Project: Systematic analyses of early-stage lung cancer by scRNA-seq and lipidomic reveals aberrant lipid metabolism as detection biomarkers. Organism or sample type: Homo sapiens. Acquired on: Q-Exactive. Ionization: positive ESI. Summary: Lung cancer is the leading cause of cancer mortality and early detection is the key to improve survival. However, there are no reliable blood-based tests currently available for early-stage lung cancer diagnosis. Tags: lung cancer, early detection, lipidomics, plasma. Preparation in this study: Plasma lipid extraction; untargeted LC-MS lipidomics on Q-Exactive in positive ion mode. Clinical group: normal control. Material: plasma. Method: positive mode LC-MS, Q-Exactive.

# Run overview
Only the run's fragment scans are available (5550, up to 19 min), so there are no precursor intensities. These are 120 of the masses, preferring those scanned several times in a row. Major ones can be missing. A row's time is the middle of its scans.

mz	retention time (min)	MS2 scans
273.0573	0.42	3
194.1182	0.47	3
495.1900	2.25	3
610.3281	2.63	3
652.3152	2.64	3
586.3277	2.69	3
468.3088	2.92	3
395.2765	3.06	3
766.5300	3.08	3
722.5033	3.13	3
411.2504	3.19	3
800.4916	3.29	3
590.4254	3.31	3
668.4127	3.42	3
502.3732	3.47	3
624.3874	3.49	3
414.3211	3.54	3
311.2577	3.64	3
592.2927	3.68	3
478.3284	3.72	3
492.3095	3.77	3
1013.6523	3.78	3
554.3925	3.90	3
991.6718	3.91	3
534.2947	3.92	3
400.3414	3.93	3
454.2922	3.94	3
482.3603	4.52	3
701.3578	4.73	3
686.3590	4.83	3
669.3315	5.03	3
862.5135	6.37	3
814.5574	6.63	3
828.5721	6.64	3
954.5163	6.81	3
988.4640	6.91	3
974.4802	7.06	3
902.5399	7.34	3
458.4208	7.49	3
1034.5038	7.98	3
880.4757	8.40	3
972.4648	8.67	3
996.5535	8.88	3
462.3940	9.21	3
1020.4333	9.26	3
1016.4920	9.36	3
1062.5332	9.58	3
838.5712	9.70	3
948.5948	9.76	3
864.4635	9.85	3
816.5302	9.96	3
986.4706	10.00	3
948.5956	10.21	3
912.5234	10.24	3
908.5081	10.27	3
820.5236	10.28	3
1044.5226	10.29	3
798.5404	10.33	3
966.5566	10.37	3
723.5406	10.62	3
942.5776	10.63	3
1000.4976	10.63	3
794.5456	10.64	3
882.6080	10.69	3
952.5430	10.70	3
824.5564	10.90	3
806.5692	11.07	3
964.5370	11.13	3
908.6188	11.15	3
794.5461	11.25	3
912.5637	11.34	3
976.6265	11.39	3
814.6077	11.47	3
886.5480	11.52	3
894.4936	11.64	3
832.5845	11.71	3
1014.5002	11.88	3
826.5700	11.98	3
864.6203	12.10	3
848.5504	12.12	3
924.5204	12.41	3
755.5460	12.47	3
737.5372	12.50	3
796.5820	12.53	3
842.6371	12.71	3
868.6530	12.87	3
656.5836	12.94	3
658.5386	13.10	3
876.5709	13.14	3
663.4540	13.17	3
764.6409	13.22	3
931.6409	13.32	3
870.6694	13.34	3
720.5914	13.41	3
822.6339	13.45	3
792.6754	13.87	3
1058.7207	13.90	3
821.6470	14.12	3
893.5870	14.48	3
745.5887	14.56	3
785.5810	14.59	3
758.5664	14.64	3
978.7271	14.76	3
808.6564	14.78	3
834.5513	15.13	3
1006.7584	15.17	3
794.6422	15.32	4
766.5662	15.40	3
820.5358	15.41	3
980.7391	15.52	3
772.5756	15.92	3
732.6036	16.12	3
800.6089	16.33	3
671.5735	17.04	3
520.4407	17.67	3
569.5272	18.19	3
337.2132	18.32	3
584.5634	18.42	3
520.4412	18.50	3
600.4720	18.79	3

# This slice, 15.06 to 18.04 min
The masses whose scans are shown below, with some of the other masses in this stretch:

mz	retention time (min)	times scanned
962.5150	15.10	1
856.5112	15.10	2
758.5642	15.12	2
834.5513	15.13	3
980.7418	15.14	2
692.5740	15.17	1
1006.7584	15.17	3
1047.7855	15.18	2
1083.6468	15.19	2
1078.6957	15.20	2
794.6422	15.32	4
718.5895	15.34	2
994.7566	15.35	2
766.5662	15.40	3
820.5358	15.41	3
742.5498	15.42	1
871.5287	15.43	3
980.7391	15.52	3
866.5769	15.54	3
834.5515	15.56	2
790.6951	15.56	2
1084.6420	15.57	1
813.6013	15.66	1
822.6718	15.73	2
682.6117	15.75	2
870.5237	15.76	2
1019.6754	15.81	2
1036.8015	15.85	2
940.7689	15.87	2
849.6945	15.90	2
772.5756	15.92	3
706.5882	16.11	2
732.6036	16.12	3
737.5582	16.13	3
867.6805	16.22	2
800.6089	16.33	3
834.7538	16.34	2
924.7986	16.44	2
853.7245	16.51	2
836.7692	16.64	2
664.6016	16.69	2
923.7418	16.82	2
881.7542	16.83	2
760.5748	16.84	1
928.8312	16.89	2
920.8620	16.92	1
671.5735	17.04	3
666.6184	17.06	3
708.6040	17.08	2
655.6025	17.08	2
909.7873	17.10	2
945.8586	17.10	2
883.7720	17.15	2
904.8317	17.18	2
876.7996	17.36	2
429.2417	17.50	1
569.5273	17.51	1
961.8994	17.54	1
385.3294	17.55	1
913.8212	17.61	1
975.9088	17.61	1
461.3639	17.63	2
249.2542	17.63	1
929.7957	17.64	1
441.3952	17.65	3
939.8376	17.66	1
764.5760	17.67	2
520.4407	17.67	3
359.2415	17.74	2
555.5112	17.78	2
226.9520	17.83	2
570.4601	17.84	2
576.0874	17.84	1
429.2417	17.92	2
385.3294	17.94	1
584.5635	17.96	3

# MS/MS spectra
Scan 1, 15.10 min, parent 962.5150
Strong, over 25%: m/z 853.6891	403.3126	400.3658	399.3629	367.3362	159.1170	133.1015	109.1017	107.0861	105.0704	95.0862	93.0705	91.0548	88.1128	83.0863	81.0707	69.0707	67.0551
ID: By mass alone: 133.1015 C10H13+, 109.1017 C8H13+, 107.0861 C8H11+, 105.0704 C8H9+, 95.0862 C7H11+, 93.0705 C7H9+, 91.0548 C7H7+, 88.1128 C5H14N+, 83.0863 C6H11+, 81.0707 C6H9+, 69.0707 C5H9+, 67.0551 C5H7+.

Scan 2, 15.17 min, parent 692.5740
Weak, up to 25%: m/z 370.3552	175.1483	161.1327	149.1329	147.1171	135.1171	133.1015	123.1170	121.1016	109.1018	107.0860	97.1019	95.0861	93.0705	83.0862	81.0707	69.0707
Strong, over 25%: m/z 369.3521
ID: By mass alone: 149.1329 C11H17+, 147.1171 C11H15+, 135.1171 C10H15+, 133.1015 C10H13+, 123.1170 C9H15+, 121.1016 C9H13+, 109.1018 C8H13+, 107.0860 C8H11+, 95.0861 C7H11+, 93.0705 C7H9+, 83.0862 C6H11+, 81.0707 C6H9+, 69.0707 C5H9+.

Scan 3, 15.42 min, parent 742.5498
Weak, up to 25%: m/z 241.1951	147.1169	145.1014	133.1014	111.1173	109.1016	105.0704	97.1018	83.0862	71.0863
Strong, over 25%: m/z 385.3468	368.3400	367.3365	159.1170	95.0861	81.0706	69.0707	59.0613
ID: By mass alone: 133.1014 C10H13+, 111.1173 C8H15+, 109.1016 C8H13+, 105.0704 C8H9+, 97.1018 C7H13+, 95.0861 C7H11+, 83.0862 C6H11+, 81.0706 C6H9+, 71.0863 C5H11+, 69.0707 C5H9+, 59.0613 C2H7N2+.

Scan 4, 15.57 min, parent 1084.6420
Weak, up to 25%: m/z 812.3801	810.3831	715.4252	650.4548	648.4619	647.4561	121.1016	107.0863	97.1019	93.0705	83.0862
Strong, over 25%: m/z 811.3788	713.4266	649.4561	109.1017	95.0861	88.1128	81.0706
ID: By mass alone: 121.1016 C9H13+, 109.1017 C8H13+, 107.0863 C8H11+, 97.1019 C7H13+, 95.0861 C7H11+, 93.0705 C7H9+, 88.1128 C5H14N+, 83.0862 C6H11+, 81.0706 C6H9+.

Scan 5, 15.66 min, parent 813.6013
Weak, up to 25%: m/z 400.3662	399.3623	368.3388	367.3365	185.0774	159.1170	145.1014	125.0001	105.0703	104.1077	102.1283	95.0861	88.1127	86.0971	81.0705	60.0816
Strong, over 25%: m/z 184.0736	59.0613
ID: By mass alone: 86.0971 C5H12N+, 59.0613 C2H7N2+.

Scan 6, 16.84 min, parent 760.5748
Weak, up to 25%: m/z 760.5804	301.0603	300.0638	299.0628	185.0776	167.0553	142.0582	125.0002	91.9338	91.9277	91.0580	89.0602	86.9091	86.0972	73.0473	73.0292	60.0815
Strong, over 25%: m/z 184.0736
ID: A weak lead: PC 34:2, C42H80NO8P, [M+H]+. What was isolated is the M+2 isotope of that ion.

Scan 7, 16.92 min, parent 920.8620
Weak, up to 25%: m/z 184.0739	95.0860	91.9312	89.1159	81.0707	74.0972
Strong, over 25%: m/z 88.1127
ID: Tentative composition C58H114NO6+.

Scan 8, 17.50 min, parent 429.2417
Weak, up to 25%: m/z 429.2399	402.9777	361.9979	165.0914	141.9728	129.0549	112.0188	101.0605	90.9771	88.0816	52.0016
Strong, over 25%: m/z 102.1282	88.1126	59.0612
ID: Tentative formulas, best first: C21H37N2O5S+ 0.18. By mass alone: 102.1282 C6H16N+, 88.1126 C5H14N+, 59.0612 C2H7N2+.

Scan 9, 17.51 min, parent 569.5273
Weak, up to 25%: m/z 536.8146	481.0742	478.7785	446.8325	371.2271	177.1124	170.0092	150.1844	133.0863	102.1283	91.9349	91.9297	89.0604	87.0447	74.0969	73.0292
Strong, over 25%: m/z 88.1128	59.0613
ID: By mass alone: 89.0604 C4H9O2+, 88.1128 C5H14N+, 73.0292 C3H5O2+, 59.0613 C2H7N2+.

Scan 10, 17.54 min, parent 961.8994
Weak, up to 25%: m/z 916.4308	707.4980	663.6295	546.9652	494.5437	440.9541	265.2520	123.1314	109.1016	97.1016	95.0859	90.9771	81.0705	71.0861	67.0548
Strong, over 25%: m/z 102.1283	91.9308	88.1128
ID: The ion is C61H118NO6+. Likely class: Glycerolipids. What was isolated is the M+1 isotope of that ion.

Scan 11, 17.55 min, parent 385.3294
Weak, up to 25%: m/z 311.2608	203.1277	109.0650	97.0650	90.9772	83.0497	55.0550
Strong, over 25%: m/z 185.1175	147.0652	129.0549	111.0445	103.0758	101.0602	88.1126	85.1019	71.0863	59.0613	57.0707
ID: Likely formula C23H44O4 ([M+H]+, ion C23H45O4+). Likely class: Fatty Acyls.
Possible structures for C23H44O4 [M+H]+ (probability): CCCCCCCCCCCCCOC(=O)CCCCC(=O)OCC(C)C (in silico), p=8% | CCCCCCCCCCCCCOC(=O)CCCCC(=O)OCCCC (in silico), p=3% | other, p=89%
Peaks: m/z 55.0550 C4H7+ | m/z 57.0707 C4H9+ | m/z 71.0863 C5H11+ | m/z 83.0497 C5H7O+ | m/z 85.1019 C6H13+ | m/z 97.0650 C6H9O+ | m/z 101.0602 C5H9O2+ | m/z 103.0758 C5H11O2+ | m/z 109.0650 C7H9O+ | m/z 111.0445 C6H7O2+ | m/z 129.0549 C6H9O3+ | m/z 147.0652 C6H11O4+ | m/z 185.1175 C10H17O3+ | m/z 203.1277 C10H19O4+ | m/z 311.2608 C19H35O3+

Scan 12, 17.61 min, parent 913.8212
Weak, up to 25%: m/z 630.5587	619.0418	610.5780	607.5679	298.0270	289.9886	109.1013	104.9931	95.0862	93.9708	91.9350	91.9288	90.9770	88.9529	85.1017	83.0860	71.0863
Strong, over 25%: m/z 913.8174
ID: The ion is C57H110NaO6+. Another ion of the same compound would help confirm this.

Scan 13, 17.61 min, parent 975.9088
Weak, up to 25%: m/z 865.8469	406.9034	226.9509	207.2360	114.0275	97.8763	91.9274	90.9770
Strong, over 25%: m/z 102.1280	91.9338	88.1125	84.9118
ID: Tentative composition C61H119N2O6+. Another ion of the same compound would help confirm this. Much of the strong signal is not assigned to this ion.

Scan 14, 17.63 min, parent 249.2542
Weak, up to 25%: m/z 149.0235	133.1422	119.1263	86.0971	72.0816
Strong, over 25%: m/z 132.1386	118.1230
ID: By mass alone: 132.1386 C7H18NO+, 118.1230 C6H16NO+.

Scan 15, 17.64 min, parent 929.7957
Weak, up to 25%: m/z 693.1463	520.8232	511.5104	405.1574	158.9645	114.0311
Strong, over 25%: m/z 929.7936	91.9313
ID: The ion is C57H110KO6+. Another ion of the same compound would help confirm this.

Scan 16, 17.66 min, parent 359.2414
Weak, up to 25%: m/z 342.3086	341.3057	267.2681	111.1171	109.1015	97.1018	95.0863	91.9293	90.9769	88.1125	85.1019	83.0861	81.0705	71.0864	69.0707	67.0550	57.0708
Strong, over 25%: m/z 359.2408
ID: Likely formula C17H36O6 ([M+Na]+, ion C17H36NaO6+). Likely class: Organooxygen compounds. Another ion of the same compound would help confirm this.
Peaks: m/z 57.0708 C4H9+ | m/z 67.0550 C5H7+ | m/z 69.0707 C5H9+ | m/z 71.0864 C5H11+ | m/z 81.0705 C6H9+ | m/z 83.0861 C6H11+ | m/z 85.1019 C6H13+ | m/z 95.0863 C7H11+ | m/z 97.1018 C7H13+ | m/z 109.1015 C8H13+ | m/z 111.1171 C8H15+ | m/z 359.2408 C17H36NaO6+ precursor

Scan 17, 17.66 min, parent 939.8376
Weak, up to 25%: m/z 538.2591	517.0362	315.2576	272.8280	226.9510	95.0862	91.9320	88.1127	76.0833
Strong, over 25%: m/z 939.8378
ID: Tentative composition C56H111N2O8+. A better scan would help confirm this.

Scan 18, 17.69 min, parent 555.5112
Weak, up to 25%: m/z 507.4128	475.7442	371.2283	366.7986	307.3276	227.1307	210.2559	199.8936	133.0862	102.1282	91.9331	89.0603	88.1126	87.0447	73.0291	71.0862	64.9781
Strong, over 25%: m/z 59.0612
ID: Tentative composition C33H67N2O4+. Another ion of the same compound would help confirm this.
Peaks: m/z 59.0612 C2H7N2+ | m/z 73.0291 C3H5O2+ | m/z 88.1126 C5H14N+ | m/z 102.1282 C6H16N+

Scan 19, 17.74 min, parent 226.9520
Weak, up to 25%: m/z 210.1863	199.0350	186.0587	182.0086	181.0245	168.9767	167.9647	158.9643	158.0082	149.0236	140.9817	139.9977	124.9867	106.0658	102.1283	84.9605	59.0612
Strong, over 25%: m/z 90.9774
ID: Reads as salt cluster ion.

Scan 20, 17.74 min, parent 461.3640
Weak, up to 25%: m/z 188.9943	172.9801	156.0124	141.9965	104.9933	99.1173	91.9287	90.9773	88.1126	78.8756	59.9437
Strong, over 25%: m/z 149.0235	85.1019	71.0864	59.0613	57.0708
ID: Tentatively CC(C)CCCCCCCCOC(=O)c1ccccc1C(=O)OCCCCCCCC(C)C or a related isomer (C29H48O4, [M+H]+). Likely class: Benzene and substituted derivatives.
Possible structures for C29H48O4 [M+H]+ (probability): CC(C)CCCCCCCCOC(=O)c1ccccc1C(=O)OCCCCCCCC(C)C, p=8% | 1-O-decyl 2-O-undecyl benzene-1,2-dicarboxylate, CCCCCCCCCCCOC(=O)c1ccccc1C(=O)OCCCCCCCCCC, p=8% | CC(C)CCCCCCCCCCOC(=O)c1ccccc1C(=O)OCCCCCC(C)C, p=5% | 1-O-decyl 2-O-(9-methyldecyl) benzene-1,2-dicarboxylate, CCCCCCCCCCOC(=O)c1ccccc1C(=O)OCCCCCCCCC(C)C, p=4% | 2-O-(8-methylnonyl) 1-O-undecyl benzene-1,2-dicarboxylate, CCCCCCCCCCCOC(=O)c1ccccc1C(=O)OCCCCCCCC(C)C, p=3% | other, p=72%
Peaks: m/z 57.0708 C4H9+ | m/z 71.0864 C5H11+ | m/z 85.1019 C6H13+ | m/z 99.1173 C7H15+ | m/z 149.0235 C8H5O3+

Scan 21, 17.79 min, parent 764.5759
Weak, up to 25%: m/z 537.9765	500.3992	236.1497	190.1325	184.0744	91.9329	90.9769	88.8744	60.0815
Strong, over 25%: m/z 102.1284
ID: By mass alone: 102.1284 C6H16N+, 60.0815 C3H10N+.

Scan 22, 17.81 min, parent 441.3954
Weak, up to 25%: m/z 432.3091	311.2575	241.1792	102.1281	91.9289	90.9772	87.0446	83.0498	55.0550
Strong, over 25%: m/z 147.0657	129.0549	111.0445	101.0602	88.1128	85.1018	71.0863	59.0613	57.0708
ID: Likely formula C27H52O4 ([M+H]+, ion C27H53O4+). Likely class: Fatty Acyls.
Possible structures for C27H52O4 [M+H]+ (probability): CCCCCCCCCCCCCOC(=O)CCCCC(=O)OCCCCCCCC (in silico), p=14% | other, p=86%
Peaks: m/z 55.0550 C4H7+ | m/z 57.0708 C4H9+ | m/z 71.0863 C5H11+ | m/z 83.0498 C5H7O+ | m/z 85.1018 C6H13+ | m/z 87.0446 C4H7O2+ | m/z 101.0602 C5H9O2+ | m/z 111.0445 C6H7O2+ | m/z 129.0549 C6H9O3+ | m/z 147.0657 C6H11O4+ | m/z 241.1792 C14H25O3+ | m/z 311.2575 C19H35O3+

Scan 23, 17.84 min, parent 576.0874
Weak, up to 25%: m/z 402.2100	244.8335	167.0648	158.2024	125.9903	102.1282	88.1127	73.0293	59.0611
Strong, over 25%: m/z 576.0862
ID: By mass alone: 102.1282 C6H16N+, 88.1127 C5H14N+, 73.0293 C3H5O2+, 59.0611 C2H7N2+.

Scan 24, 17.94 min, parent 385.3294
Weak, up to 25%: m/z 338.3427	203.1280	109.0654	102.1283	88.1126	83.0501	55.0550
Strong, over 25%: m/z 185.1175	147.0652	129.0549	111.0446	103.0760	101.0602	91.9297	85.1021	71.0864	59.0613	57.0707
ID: Likely formula C23H44O4 ([M+H]+, ion C23H45O4+). Likely class: Fatty Acyls.
Possible structures for C23H44O4 [M+H]+ (probability): CCCCCCCCCCCCCOC(=O)CCCCC(=O)OCC(C)C (in silico), p=8% | CCCCCCCCCCCCCOC(=O)CCCCC(=O)OCCCC (in silico), p=3% | other, p=89%
Peaks: m/z 55.0550 C4H7+ | m/z 57.0707 C4H9+ | m/z 71.0864 C5H11+ | m/z 83.0501 C5H7O+ | m/z 85.1021 C6H13+ | m/z 101.0602 C5H9O2+ | m/z 103.0760 C5H11O2+ | m/z 109.0654 C7H9O+ | m/z 111.0446 C6H7O2+ | m/z 129.0549 C6H9O3+ | m/z 147.0652 C6H11O4+ | m/z 185.1175 C10H17O3+ | m/z 203.1280 C10H19O4+

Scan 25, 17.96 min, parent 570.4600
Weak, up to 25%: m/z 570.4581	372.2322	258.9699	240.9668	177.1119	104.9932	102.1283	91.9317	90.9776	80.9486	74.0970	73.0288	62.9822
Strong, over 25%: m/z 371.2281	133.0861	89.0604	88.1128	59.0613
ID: Tentative composition C29H64NO9+. This spectrum alone may not be enough to confirm it.
Peaks: m/z 89.0604 C4H9O2+ | m/z 133.0861 C6H13O3+ | m/z 177.1119 C8H17O4+ | m/z 371.2281 C16H35O9+ | m/z 570.4581 C29H64NO9+ precursor

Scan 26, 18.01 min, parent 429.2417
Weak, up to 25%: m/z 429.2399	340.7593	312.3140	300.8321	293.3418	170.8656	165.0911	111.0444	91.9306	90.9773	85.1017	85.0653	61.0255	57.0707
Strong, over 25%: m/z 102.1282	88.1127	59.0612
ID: Tentative formulas, best first: C21H37N2O5S+ 0.11; C24H34ClN4O+ 0.09. By mass alone: 102.1282 C6H16N+, 88.1127 C5H14N+, 85.1017 C6H13+, 59.0612 C2H7N2+, 57.0707 C4H9+.

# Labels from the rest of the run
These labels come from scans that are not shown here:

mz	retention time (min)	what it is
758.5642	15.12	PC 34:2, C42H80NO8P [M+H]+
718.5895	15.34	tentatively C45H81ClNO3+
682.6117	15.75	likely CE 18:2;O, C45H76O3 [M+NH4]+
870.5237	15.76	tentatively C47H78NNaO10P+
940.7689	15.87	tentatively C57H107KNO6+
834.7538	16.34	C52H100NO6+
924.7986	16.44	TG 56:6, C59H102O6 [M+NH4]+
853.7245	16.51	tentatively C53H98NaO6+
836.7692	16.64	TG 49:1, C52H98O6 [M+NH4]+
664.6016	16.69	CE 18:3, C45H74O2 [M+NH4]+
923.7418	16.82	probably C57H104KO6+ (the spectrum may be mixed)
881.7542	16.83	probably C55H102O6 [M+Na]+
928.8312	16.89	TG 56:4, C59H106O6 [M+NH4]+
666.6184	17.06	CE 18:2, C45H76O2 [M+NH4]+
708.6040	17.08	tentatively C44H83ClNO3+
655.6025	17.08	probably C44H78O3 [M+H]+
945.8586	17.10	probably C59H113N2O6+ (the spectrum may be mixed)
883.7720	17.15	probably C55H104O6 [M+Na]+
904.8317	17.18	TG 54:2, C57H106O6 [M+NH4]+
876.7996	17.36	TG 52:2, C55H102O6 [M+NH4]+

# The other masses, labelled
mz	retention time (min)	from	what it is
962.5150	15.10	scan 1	unlabelled
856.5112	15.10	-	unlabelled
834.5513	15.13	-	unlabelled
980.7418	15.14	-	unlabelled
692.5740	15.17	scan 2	unlabelled
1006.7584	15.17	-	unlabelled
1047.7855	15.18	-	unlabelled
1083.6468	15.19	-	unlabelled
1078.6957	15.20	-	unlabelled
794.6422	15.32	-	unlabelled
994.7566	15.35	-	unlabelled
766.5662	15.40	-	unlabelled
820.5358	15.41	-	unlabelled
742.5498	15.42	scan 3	unlabelled
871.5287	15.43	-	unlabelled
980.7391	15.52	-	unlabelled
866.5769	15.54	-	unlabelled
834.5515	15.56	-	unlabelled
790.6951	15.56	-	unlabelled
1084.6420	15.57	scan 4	unlabelled
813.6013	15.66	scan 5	unlabelled
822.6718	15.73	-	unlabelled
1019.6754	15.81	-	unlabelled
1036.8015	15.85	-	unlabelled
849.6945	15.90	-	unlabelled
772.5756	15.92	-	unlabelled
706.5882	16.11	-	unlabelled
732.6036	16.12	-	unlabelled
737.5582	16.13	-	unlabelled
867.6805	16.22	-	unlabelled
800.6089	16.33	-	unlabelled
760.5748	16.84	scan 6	perhaps an isotope peak of C42H81NO8P+
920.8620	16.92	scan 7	tentatively C58H114NO6+
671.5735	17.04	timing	probably [M+Na]+ of the molecule that gives 666.6184 (CE 18:2)
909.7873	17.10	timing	probably [M+Na]+ of the molecule that gives 904.8317 (TG 54:2)
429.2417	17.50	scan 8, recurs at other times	unlabelled (perhaps background, or a peak's tail)
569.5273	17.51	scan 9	unlabelled
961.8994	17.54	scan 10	perhaps an isotope peak of C61H118NO6+
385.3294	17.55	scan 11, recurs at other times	probably C23H44O4 [M+H]+ (perhaps background, or a peak's tail)
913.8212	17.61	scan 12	probably C57H110NaO6+
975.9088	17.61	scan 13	tentatively C61H119N2O6+ (the spectrum may be mixed)
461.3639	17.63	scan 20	tentatively CC(C)CCCCCCCCOC(=O)c1ccccc1C(=O)OCCCCCCCC(C)C or an isomer, C29H48O4 [M+H]+, usually a lab contaminant
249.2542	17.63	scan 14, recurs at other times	unlabelled (perhaps background, or a peak's tail)
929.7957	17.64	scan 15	probably C57H110KO6+
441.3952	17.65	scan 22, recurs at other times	probably C27H52O4 [M+H]+ (perhaps background, or a peak's tail)
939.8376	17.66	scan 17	tentatively C56H111N2O8+
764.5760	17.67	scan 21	unlabelled
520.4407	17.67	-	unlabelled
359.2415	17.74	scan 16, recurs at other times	probably C17H36O6 [M+Na]+ (perhaps background, or a peak's tail)
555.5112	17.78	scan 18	tentatively C33H67N2O4+
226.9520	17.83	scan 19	probably a salt cluster ion
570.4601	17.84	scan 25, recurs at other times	tentatively C29H64NO9+ (perhaps background, or a peak's tail)
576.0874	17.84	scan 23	unlabelled
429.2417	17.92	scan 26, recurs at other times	unlabelled (perhaps background, or a peak's tail)
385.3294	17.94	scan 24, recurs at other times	probably C23H44O4 [M+H]+ (perhaps background, or a peak's tail)
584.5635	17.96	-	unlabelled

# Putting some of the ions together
- At 17.06 min, 2 masses probably come from one molecule, CE 18:2 (C45H76O2): 666.6184 [M+NH4]+ and 671.5735 [M+Na]+.
- At 17.18 min, 2 masses probably come from one molecule, TG 54:2 (C57H106O6): 904.8317 [M+NH4]+ and 909.7873 [M+Na]+.